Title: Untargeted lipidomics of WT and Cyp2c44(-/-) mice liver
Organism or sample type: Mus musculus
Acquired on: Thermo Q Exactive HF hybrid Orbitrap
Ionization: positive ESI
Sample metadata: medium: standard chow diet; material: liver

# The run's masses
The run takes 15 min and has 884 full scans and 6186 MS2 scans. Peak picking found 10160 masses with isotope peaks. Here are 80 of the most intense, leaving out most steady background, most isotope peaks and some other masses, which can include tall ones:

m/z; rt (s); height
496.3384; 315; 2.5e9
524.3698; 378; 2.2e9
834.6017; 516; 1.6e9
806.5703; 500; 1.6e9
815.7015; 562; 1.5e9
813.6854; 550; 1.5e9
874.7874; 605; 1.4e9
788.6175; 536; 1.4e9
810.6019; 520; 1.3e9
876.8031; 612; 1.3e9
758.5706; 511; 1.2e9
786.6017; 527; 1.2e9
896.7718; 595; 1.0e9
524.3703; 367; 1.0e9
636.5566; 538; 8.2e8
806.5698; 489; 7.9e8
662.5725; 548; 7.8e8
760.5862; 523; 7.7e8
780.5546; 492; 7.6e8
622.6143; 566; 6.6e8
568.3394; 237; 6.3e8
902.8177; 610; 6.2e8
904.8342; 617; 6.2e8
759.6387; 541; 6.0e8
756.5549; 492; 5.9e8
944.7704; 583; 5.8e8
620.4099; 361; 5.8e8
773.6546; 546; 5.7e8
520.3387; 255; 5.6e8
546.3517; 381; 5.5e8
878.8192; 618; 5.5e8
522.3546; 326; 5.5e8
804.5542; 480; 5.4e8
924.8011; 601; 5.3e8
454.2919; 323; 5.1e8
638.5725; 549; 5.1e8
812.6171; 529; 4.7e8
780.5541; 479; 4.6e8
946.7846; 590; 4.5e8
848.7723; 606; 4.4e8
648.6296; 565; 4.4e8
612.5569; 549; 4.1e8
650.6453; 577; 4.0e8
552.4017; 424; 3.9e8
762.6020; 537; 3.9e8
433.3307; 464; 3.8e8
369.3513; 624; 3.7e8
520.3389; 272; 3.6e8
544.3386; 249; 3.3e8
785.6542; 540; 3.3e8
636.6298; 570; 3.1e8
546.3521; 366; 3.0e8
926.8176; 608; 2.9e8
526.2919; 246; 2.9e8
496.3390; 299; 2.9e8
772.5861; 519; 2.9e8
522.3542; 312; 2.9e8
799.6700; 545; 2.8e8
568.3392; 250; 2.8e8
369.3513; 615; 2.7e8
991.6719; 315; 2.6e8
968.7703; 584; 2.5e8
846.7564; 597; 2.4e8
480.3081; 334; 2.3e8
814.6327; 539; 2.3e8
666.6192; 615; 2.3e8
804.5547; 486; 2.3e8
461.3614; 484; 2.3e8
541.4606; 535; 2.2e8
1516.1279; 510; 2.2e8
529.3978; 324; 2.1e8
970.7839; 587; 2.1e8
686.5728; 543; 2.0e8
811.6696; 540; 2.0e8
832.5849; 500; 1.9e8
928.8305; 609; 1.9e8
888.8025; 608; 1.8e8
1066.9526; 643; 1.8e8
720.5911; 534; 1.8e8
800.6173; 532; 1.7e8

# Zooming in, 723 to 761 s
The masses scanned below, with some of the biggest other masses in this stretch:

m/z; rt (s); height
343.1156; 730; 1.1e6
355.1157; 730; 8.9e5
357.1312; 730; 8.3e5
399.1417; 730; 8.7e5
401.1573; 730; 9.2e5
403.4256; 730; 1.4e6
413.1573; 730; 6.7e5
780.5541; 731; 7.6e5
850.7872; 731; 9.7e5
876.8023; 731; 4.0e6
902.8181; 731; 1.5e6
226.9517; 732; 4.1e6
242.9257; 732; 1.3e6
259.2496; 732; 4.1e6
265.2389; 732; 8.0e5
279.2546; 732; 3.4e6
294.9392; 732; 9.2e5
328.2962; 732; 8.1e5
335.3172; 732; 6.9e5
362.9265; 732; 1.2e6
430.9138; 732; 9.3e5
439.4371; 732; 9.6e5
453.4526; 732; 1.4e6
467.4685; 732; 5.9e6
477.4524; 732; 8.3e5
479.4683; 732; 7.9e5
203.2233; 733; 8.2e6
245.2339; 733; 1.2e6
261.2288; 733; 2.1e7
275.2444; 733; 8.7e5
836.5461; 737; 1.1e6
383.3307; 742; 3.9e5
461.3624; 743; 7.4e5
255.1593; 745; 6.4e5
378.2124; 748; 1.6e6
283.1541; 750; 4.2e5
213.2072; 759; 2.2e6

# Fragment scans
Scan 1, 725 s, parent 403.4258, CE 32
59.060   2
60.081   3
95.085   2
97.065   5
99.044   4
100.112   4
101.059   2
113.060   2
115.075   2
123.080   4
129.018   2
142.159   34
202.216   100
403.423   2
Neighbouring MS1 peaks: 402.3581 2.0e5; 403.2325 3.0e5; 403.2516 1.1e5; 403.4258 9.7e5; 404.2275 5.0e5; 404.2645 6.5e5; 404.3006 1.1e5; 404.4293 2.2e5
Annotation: Tentative composition C24H55N2O2+.
Peaks:
403.423: precursor
202.216: C12H28NO+
142.159: C9H20N+
100.112: C6H14N+
97.065: C6H9O+

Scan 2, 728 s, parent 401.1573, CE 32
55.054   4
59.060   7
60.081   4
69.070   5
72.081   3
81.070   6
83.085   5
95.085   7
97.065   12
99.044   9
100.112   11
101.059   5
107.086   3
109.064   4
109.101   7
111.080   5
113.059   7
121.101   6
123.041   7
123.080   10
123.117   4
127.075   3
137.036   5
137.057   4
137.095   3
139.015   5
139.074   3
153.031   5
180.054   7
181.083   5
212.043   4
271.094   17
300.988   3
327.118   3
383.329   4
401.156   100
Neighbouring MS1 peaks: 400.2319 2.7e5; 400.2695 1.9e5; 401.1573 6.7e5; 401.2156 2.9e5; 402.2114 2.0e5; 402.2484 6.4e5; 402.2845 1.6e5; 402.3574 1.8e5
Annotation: Tentative composition C20H26NaO7+. The spectrum may be mixed.
Peaks:
401.156: precursor
327.118: C17H20NaO5+
271.094: C14H16NaO4+
212.043: C11H9NaO3+•
181.083: C8H14NaO3+
180.054: C11H9NaO+•
153.031: C9H6NaO+
139.074: C6H12NaO2+
137.095: C9H13O+
137.057: C6H10NaO2+
127.075: C7H11O2+
123.041: C5H8NaO2+
113.059: C6H9O2+
111.080: C7H11O+
109.101: C8H13+
109.064: C7H9O+
107.086: C8H11+
101.059: C5H9O2+
99.044: C5H7O2+
97.065: C6H9O+
95.085: C7H11+
83.085: C6H11+
81.070: C6H9+
69.070: C5H9+
55.054: C4H7+

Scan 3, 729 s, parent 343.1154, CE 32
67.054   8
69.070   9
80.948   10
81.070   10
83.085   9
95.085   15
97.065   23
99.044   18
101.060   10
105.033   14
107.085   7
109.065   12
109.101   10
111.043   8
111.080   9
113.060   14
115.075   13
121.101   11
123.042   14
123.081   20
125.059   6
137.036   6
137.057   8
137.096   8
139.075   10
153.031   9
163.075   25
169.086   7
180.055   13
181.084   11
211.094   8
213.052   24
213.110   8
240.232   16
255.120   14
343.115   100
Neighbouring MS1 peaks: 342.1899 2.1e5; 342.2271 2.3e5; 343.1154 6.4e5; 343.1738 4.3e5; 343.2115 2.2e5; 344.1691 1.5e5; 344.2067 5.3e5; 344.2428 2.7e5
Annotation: C14H24KO7+; most likely C14H24O7 as [M+K]+. No structure assigned. Another ion of the same compound would help confirm this. The spectrum may be mixed.
Peaks:
343.115: precursor
213.052: C8H14KO4+
169.086: C9H13O3+
163.075: C10H11O2+
153.031: C6H10KO2+
139.075: C8H11O2+
137.096: C9H13O+
137.036: C6H10KO+
125.059: C7H9O2+
115.075: C6H11O2+
113.060: C6H9O2+
111.080: C7H11O+
111.043: C6H7O2+
109.101: C8H13+
109.065: C7H9O+
107.085: C8H11+
105.033: C7H5O+
101.060: C5H9O2+
99.044: C5H7O2+
97.065: C6H9O+
95.085: C7H11+
83.085: C6H11+
81.070: C6H9+
69.070: C5H9+
67.054: C5H7+

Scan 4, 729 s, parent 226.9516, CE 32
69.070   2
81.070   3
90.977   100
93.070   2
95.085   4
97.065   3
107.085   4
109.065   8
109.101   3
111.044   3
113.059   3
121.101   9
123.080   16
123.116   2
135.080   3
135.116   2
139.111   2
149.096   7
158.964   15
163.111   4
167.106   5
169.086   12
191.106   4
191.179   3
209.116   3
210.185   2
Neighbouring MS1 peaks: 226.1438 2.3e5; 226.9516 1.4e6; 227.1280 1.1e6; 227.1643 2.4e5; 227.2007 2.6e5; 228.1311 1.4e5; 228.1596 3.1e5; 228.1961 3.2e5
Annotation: Likely salt cluster ion. This scan alone may not settle the call. The spectrum may be mixed.

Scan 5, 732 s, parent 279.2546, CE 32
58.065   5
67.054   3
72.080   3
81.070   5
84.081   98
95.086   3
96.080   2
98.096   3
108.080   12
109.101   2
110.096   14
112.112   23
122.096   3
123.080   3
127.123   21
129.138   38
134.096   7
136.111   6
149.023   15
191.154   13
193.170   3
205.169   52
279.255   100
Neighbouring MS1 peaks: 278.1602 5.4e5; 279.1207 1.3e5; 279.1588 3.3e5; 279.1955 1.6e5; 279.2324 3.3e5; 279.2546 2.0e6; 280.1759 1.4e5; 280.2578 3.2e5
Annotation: Small ions: 136.111 C9H14N+, 134.096 C9H12N+, 129.138 C7H17N2+, 127.123 C7H15N2+, 112.112 C7H14N+, 110.096 C7H12N+, 108.080 C7H10N+, 84.081 C5H10N+. Possible markers: 84.081 (lysine or pipecolate immonium). Tentative formulas, best first: C16H31N4+, score 0.33.

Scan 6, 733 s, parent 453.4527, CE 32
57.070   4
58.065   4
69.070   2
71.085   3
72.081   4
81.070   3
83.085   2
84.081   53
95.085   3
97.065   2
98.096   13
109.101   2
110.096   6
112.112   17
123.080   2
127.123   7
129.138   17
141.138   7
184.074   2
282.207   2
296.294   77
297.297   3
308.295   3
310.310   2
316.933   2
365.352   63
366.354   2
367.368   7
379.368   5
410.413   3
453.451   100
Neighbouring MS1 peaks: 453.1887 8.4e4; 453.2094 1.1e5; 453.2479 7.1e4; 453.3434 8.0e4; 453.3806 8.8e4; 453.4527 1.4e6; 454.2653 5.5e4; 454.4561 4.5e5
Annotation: C27H57N4O+; most likely C27H56N4O as [M+H]+. No structure assigned.
Peaks:
453.451: precursor
379.368: C24H47N2O+
367.368: C23H47N2O+
365.352: C23H45N2O+
296.294: C19H38NO+
141.138: C8H17N2+
129.138: C7H17N2+
127.123: C7H15N2+
112.112: C7H14N+
110.096: C7H12N+
98.096: C6H12N+
84.081: C5H10N+
72.081: C4H10N+
58.065: C3H8N+
57.070: C4H9+
Ranked candidates for C27H56N4O [M+H]+:
13-methyl-8-tridecyl-1,5,9,13-tetrazacycloheptadecan-6-one, CCCCCCCCCCCCCC1CC(=O)NCCCNCCCCN(C)CCCN1: 5%
8-tetradecyl-1,5,9,13-tetrazacycloheptadecan-6-one, CCCCCCCCCCCCCCC1CC(=O)NCCCNCCCCNCCCN1: 5%
not listed: 90%

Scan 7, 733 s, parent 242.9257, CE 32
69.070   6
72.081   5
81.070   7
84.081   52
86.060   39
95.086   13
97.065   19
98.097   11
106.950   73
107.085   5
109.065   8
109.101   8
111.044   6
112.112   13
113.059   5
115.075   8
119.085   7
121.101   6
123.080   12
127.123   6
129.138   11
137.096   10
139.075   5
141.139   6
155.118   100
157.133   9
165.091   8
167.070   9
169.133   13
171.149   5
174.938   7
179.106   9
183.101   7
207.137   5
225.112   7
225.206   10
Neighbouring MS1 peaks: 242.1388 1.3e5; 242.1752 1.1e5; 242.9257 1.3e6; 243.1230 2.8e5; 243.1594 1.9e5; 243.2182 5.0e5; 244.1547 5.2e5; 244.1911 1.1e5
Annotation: Unknown.

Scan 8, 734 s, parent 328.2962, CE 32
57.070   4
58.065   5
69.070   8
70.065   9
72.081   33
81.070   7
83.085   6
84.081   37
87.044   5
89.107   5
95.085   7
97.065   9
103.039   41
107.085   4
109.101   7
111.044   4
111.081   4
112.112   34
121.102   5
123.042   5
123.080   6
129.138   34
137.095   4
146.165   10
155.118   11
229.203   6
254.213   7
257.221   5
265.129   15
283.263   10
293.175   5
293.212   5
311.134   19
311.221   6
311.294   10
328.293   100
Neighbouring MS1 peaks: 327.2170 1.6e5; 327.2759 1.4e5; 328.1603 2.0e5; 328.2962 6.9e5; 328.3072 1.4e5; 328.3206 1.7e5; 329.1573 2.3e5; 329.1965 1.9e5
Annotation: Small ions: 155.118 C8H15N2O+, 146.165 C7H20N3+, 129.138 C7H17N2+, 112.112 C7H14N+, 111.081 C7H11O+, 109.101 C8H13+, 107.085 C8H11+, 103.039 C4H7O3+, 95.085 C7H11+, 89.107 C4H13N2+, 87.044 C4H7O2+, 84.081 C5H10N+, 83.085 C6H11+, 81.070 C6H9+, 72.081 C4H10N+, 70.065 C4H8N+, 69.070 C5H9+, 58.065 C3H8N+, 57.070 C4H9+. Possible markers: 84.081 (lysine or pipecolate immonium), 70.065 (proline immonium). The spectrum may be mixed.

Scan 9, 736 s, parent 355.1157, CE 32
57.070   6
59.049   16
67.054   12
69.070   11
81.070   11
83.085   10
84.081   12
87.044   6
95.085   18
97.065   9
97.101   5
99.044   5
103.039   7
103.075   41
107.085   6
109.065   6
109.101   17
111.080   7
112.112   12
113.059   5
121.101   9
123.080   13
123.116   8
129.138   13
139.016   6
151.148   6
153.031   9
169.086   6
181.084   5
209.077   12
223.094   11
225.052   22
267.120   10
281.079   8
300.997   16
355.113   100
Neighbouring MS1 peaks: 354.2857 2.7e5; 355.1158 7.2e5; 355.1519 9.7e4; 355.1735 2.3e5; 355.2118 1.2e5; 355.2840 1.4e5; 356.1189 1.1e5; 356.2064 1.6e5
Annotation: Small ions: 151.148 C11H19+, 129.138 C7H17N2+, 112.112 C7H14N+, 109.101 C8H13+, 107.085 C8H11+, 103.039 C4H7O3+, 97.101 C7H13+, 95.085 C7H11+, 87.044 C4H7O2+, 84.081 C5H10N+, 83.085 C6H11+, 81.070 C6H9+, 69.070 C5H9+, 67.054 C5H7+, 59.049 C3H7O+, 57.070 C4H9+. Possible markers: 84.081 (lysine or pipecolate immonium). Tentative formulas, best first: C16H15N6O4+, score 0.09. The spectrum may be mixed.

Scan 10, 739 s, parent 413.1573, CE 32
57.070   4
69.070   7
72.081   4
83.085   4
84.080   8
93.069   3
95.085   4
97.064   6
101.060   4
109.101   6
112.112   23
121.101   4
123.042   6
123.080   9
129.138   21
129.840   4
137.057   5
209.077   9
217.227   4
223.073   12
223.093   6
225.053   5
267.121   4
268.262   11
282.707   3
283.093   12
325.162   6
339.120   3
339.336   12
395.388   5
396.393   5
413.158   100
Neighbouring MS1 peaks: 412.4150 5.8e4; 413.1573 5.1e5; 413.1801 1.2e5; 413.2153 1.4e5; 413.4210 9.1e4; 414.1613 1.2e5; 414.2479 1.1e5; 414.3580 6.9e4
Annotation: Small ions: 129.138 C7H17N2+, 112.112 C7H14N+, 109.101 C8H13+, 95.085 C7H11+, 93.069 C7H9+, 84.080 C5H10N+, 83.085 C6H11+, 72.081 C4H10N+, 69.070 C5H9+, 57.070 C4H9+. Possible markers: 84.080 (lysine or pipecolate immonium). Tentative formulas, best first: C19H21N6O5+, score 0.10. The spectrum may be mixed.

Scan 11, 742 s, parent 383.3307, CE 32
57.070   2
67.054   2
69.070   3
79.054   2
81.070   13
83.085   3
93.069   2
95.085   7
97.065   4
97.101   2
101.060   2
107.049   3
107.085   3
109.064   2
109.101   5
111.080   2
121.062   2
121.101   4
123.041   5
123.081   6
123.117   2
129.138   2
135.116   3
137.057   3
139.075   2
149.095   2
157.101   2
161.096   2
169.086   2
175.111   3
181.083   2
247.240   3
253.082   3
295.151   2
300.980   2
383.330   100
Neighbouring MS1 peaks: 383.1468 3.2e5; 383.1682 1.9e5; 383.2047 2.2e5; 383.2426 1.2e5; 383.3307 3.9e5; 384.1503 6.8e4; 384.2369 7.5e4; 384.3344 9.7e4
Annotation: Tentative composition C27H43O+. Class: Steroids and steroid derivatives. The spectrum may be mixed.
Peaks:
383.330: precursor
247.240: C18H31+
175.111: C12H15O+
161.096: C11H13O+
157.101: C12H13+
149.095: C10H13O+
135.116: C10H15+
111.080: C7H11O+
109.101: C8H13+
109.064: C7H9O+
107.085: C8H11+
107.049: C7H7O+
97.101: C7H13+
97.065: C6H9O+
95.085: C7H11+
93.069: C7H9+
83.085: C6H11+
81.070: C6H9+
79.054: C6H7+
69.070: C5H9+
67.054: C5H7+
57.070: C4H9+
Ranked candidates for C27H42O [M+H]+:
Cholest-4,6-Dien-3-One, CC(C)CCCC(C)C1CCC2C3C=CC4=CC(=O)CCC4(C)C3CCC12C: 47%
3,5-cholestadien-7-one, CC(C)CCCC(C)C1CCC2C3C(=O)C=C4C=CCCC4(C)C3CCC12C: 22%
not listed: 31%

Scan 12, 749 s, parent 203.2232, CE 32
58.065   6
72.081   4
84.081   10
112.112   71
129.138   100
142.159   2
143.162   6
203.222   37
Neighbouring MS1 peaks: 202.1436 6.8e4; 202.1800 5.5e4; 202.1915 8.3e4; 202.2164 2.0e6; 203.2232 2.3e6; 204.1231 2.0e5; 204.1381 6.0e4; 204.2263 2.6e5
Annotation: C10H27N4+; most likely C10H26N4 as [M+H]+. No structure assigned. Class: Organonitrogen compounds.
Peaks:
203.222: precursor
129.138: C7H17N2+
84.081: C5H10N+
58.065: C3H8N+

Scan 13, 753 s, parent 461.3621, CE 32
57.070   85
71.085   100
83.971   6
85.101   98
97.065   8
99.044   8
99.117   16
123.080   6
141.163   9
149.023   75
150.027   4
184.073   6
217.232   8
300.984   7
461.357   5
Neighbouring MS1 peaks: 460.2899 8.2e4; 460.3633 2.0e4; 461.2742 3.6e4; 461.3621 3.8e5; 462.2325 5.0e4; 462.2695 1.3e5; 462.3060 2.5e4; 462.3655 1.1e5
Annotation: Tentatively CC(C)CCCCCCCCOC(=O)c1ccccc1C(=O)OCCCCCCCC(C)C or a related isomer (C29H48O4, [M+H]+). Class: Benzene and substituted derivatives.
Peaks:
461.357: precursor
149.023: C8H5O3+
141.163: C10H21+
99.117: C7H15+
99.044: C5H7O2+
97.065: C6H9O+
85.101: C6H13+
71.085: C5H11+
57.070: C4H9+
Ranked candidates for C29H48O4 [M+H]+:
CC(C)CCCCCCCCOC(=O)c1ccccc1C(=O)OCCCCCCCC(C)C: 9%
1-O-decyl 2-O-undecyl benzene-1,2-dicarboxylate, CCCCCCCCCCCOC(=O)c1ccccc1C(=O)OCCCCCCCCCC: 8%
CC(C)CCCCCCCCCCOC(=O)c1ccccc1C(=O)OCCCCCC(C)C: 5%
1-O-decyl 2-O-(9-methyldecyl) benzene-1,2-dicarboxylate, CCCCCCCCCCOC(=O)c1ccccc1C(=O)OCCCCCCCCC(C)C: 4%
2-O-(8-methylnonyl) 1-O-undecyl benzene-1,2-dicarboxylate, CCCCCCCCCCCOC(=O)c1ccccc1C(=O)OCCCCCCCC(C)C: 3%
not listed: 71%

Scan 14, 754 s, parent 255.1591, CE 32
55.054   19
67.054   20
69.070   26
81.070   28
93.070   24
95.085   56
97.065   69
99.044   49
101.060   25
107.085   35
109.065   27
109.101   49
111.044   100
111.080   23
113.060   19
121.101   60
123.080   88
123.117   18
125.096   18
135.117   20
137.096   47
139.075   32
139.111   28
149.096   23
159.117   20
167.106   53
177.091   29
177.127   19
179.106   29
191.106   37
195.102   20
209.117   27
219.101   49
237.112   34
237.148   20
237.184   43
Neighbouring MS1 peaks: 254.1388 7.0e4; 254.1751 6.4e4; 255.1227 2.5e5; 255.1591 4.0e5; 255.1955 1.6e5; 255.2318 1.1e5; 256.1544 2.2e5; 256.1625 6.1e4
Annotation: C14H23O4+; most likely C14H22O4 as [M+H]+. No structure assigned. The spectrum may be mixed.
Peaks:
237.148: C14H21O3+
209.117: C12H17O3+
195.102: C11H15O3+
191.106: C12H15O2+
179.106: C11H15O2+
177.127: C12H17O+
177.091: C11H13O2+
167.106: C10H15O2+
159.117: C12H15+
149.096: C10H13O+
139.111: C9H15O+
139.075: C8H11O2+
137.096: C9H13O+
135.117: C10H15+
125.096: C8H13O+
113.060: C6H9O2+
111.080: C7H11O+
111.044: C6H7O2+
109.101: C8H13+
109.065: C7H9O+
107.085: C8H11+
101.060: C5H9O2+
99.044: C5H7O2+
97.065: C6H9O+
95.085: C7H11+
93.070: C7H9+
81.070: C6H9+
69.070: C5H9+
67.054: C5H7+
55.054: C4H7+

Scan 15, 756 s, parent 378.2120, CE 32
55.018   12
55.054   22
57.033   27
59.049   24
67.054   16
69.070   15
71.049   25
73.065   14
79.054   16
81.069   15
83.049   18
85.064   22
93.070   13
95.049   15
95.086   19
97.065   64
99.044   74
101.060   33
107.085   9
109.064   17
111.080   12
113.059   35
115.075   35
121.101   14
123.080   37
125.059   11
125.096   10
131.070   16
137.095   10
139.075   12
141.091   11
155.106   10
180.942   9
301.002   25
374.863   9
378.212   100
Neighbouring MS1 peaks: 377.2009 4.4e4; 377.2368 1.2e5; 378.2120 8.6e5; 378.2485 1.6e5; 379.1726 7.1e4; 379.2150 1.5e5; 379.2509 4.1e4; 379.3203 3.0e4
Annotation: Tentative composition C17H32NO8+.
Peaks:
378.212: precursor
155.106: C9H15O2+
141.091: C8H13O2+
139.075: C8H11O2+
137.095: C9H13O+
131.070: C6H11O3+
125.096: C8H13O+
125.059: C7H9O2+
115.075: C6H11O2+
113.059: C6H9O2+
111.080: C7H11O+
109.064: C7H9O+
107.085: C8H11+
101.060: C5H9O2+
99.044: C5H7O2+
97.065: C6H9O+
95.086: C7H11+
95.049: C6H7O+
93.070: C7H9+
85.064: C5H9O+
83.049: C5H7O+
81.069: C6H9+
79.054: C6H7+
73.065: C4H9O+
71.049: C4H7O+
69.070: C5H9+
67.054: C5H7+
59.049: C3H7O+
57.033: C3H5O+
55.054: C4H7+
55.018: C3H3O+

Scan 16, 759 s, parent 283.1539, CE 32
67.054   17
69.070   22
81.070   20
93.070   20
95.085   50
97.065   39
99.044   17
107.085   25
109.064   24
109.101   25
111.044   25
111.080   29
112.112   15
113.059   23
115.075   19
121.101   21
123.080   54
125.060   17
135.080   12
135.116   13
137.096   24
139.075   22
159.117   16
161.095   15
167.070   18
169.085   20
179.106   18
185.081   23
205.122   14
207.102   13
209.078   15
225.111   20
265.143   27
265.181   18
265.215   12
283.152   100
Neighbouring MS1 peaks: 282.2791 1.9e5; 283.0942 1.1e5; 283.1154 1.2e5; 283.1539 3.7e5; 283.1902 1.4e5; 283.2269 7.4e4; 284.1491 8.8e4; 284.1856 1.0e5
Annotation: C15H23O5+; most likely C15H22O5 as [M+H]+. No structure assigned. The spectrum may be mixed.
Peaks:
283.152: precursor
265.143: C15H21O4+
225.111: C12H17O4+
207.102: C12H15O3+
205.122: C13H17O2+
185.081: C9H13O4+
179.106: C11H15O2+
169.085: C9H13O3+
167.070: C9H11O3+
161.095: C11H13O+
159.117: C12H15+
139.075: C8H11O2+
137.096: C9H13O+
135.116: C10H15+
135.080: C9H11O+
125.060: C7H9O2+
115.075: C6H11O2+
113.059: C6H9O2+
111.080: C7H11O+
111.044: C6H7O2+
109.101: C8H13+
109.064: C7H9O+
107.085: C8H11+
99.044: C5H7O2+
97.065: C6H9O+
95.085: C7H11+
93.070: C7H9+
81.070: C6H9+
69.070: C5H9+
67.054: C5H7+
Ranked candidates for C15H22O5 [M+H]+:
artemisinin, CC1CCC2C(C)C(=O)OC3OC4(C)CCC1C32OO4: 29%
CC(C=CC1(O)C2(C)COC1(C)CC(O)C2)=CC(=O)O: 9%
CC1CCC23OOC(C)(O2)C2OC3(C1)C(C)C(=O)C2C: 5%
not listed: 57%

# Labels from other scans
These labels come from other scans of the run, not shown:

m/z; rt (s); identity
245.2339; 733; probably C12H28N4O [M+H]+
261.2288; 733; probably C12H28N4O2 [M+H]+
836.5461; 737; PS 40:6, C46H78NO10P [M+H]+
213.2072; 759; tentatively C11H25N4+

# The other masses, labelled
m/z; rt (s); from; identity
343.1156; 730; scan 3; probably C14H24O7 [M+K]+ (the spectrum may be mixed)
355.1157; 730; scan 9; unknown
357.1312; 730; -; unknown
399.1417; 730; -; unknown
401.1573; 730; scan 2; tentatively C20H26NaO7+ (the spectrum may be mixed)
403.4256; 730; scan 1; tentatively C24H55N2O2+
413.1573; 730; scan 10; unknown
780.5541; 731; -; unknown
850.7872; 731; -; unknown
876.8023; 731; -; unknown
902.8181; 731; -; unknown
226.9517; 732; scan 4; probably a salt cluster ion
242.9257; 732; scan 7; unknown
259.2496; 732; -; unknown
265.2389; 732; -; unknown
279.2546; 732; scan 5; unknown
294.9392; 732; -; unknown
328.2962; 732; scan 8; unknown
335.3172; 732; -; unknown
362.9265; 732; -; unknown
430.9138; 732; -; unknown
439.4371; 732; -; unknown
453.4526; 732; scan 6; probably C27H56N4O [M+H]+
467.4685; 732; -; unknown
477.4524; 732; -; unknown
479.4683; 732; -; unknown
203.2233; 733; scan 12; probably C10H26N4 [M+H]+
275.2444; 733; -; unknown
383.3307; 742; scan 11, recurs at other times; tentatively C27H43O+ (the spectrum may be mixed) (perhaps background, or a peak's tail)
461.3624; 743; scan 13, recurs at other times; tentatively CC(C)CCCCCCCCOC(=O)c1ccccc1C(=O)OCCCCCCCC(C)C or an isomer, C29H48O4 [M+H]+, usually a lab contaminant (perhaps background, or a peak's tail)
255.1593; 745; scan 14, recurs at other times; probably C14H22O4 [M+H]+ (the spectrum may be mixed) (perhaps background, or a peak's tail)
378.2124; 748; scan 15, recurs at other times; tentatively C17H32NO8+ (perhaps background, or a peak's tail)
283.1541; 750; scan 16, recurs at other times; probably C15H22O5 [M+H]+ (the spectrum may be mixed) (perhaps background, or a peak's tail)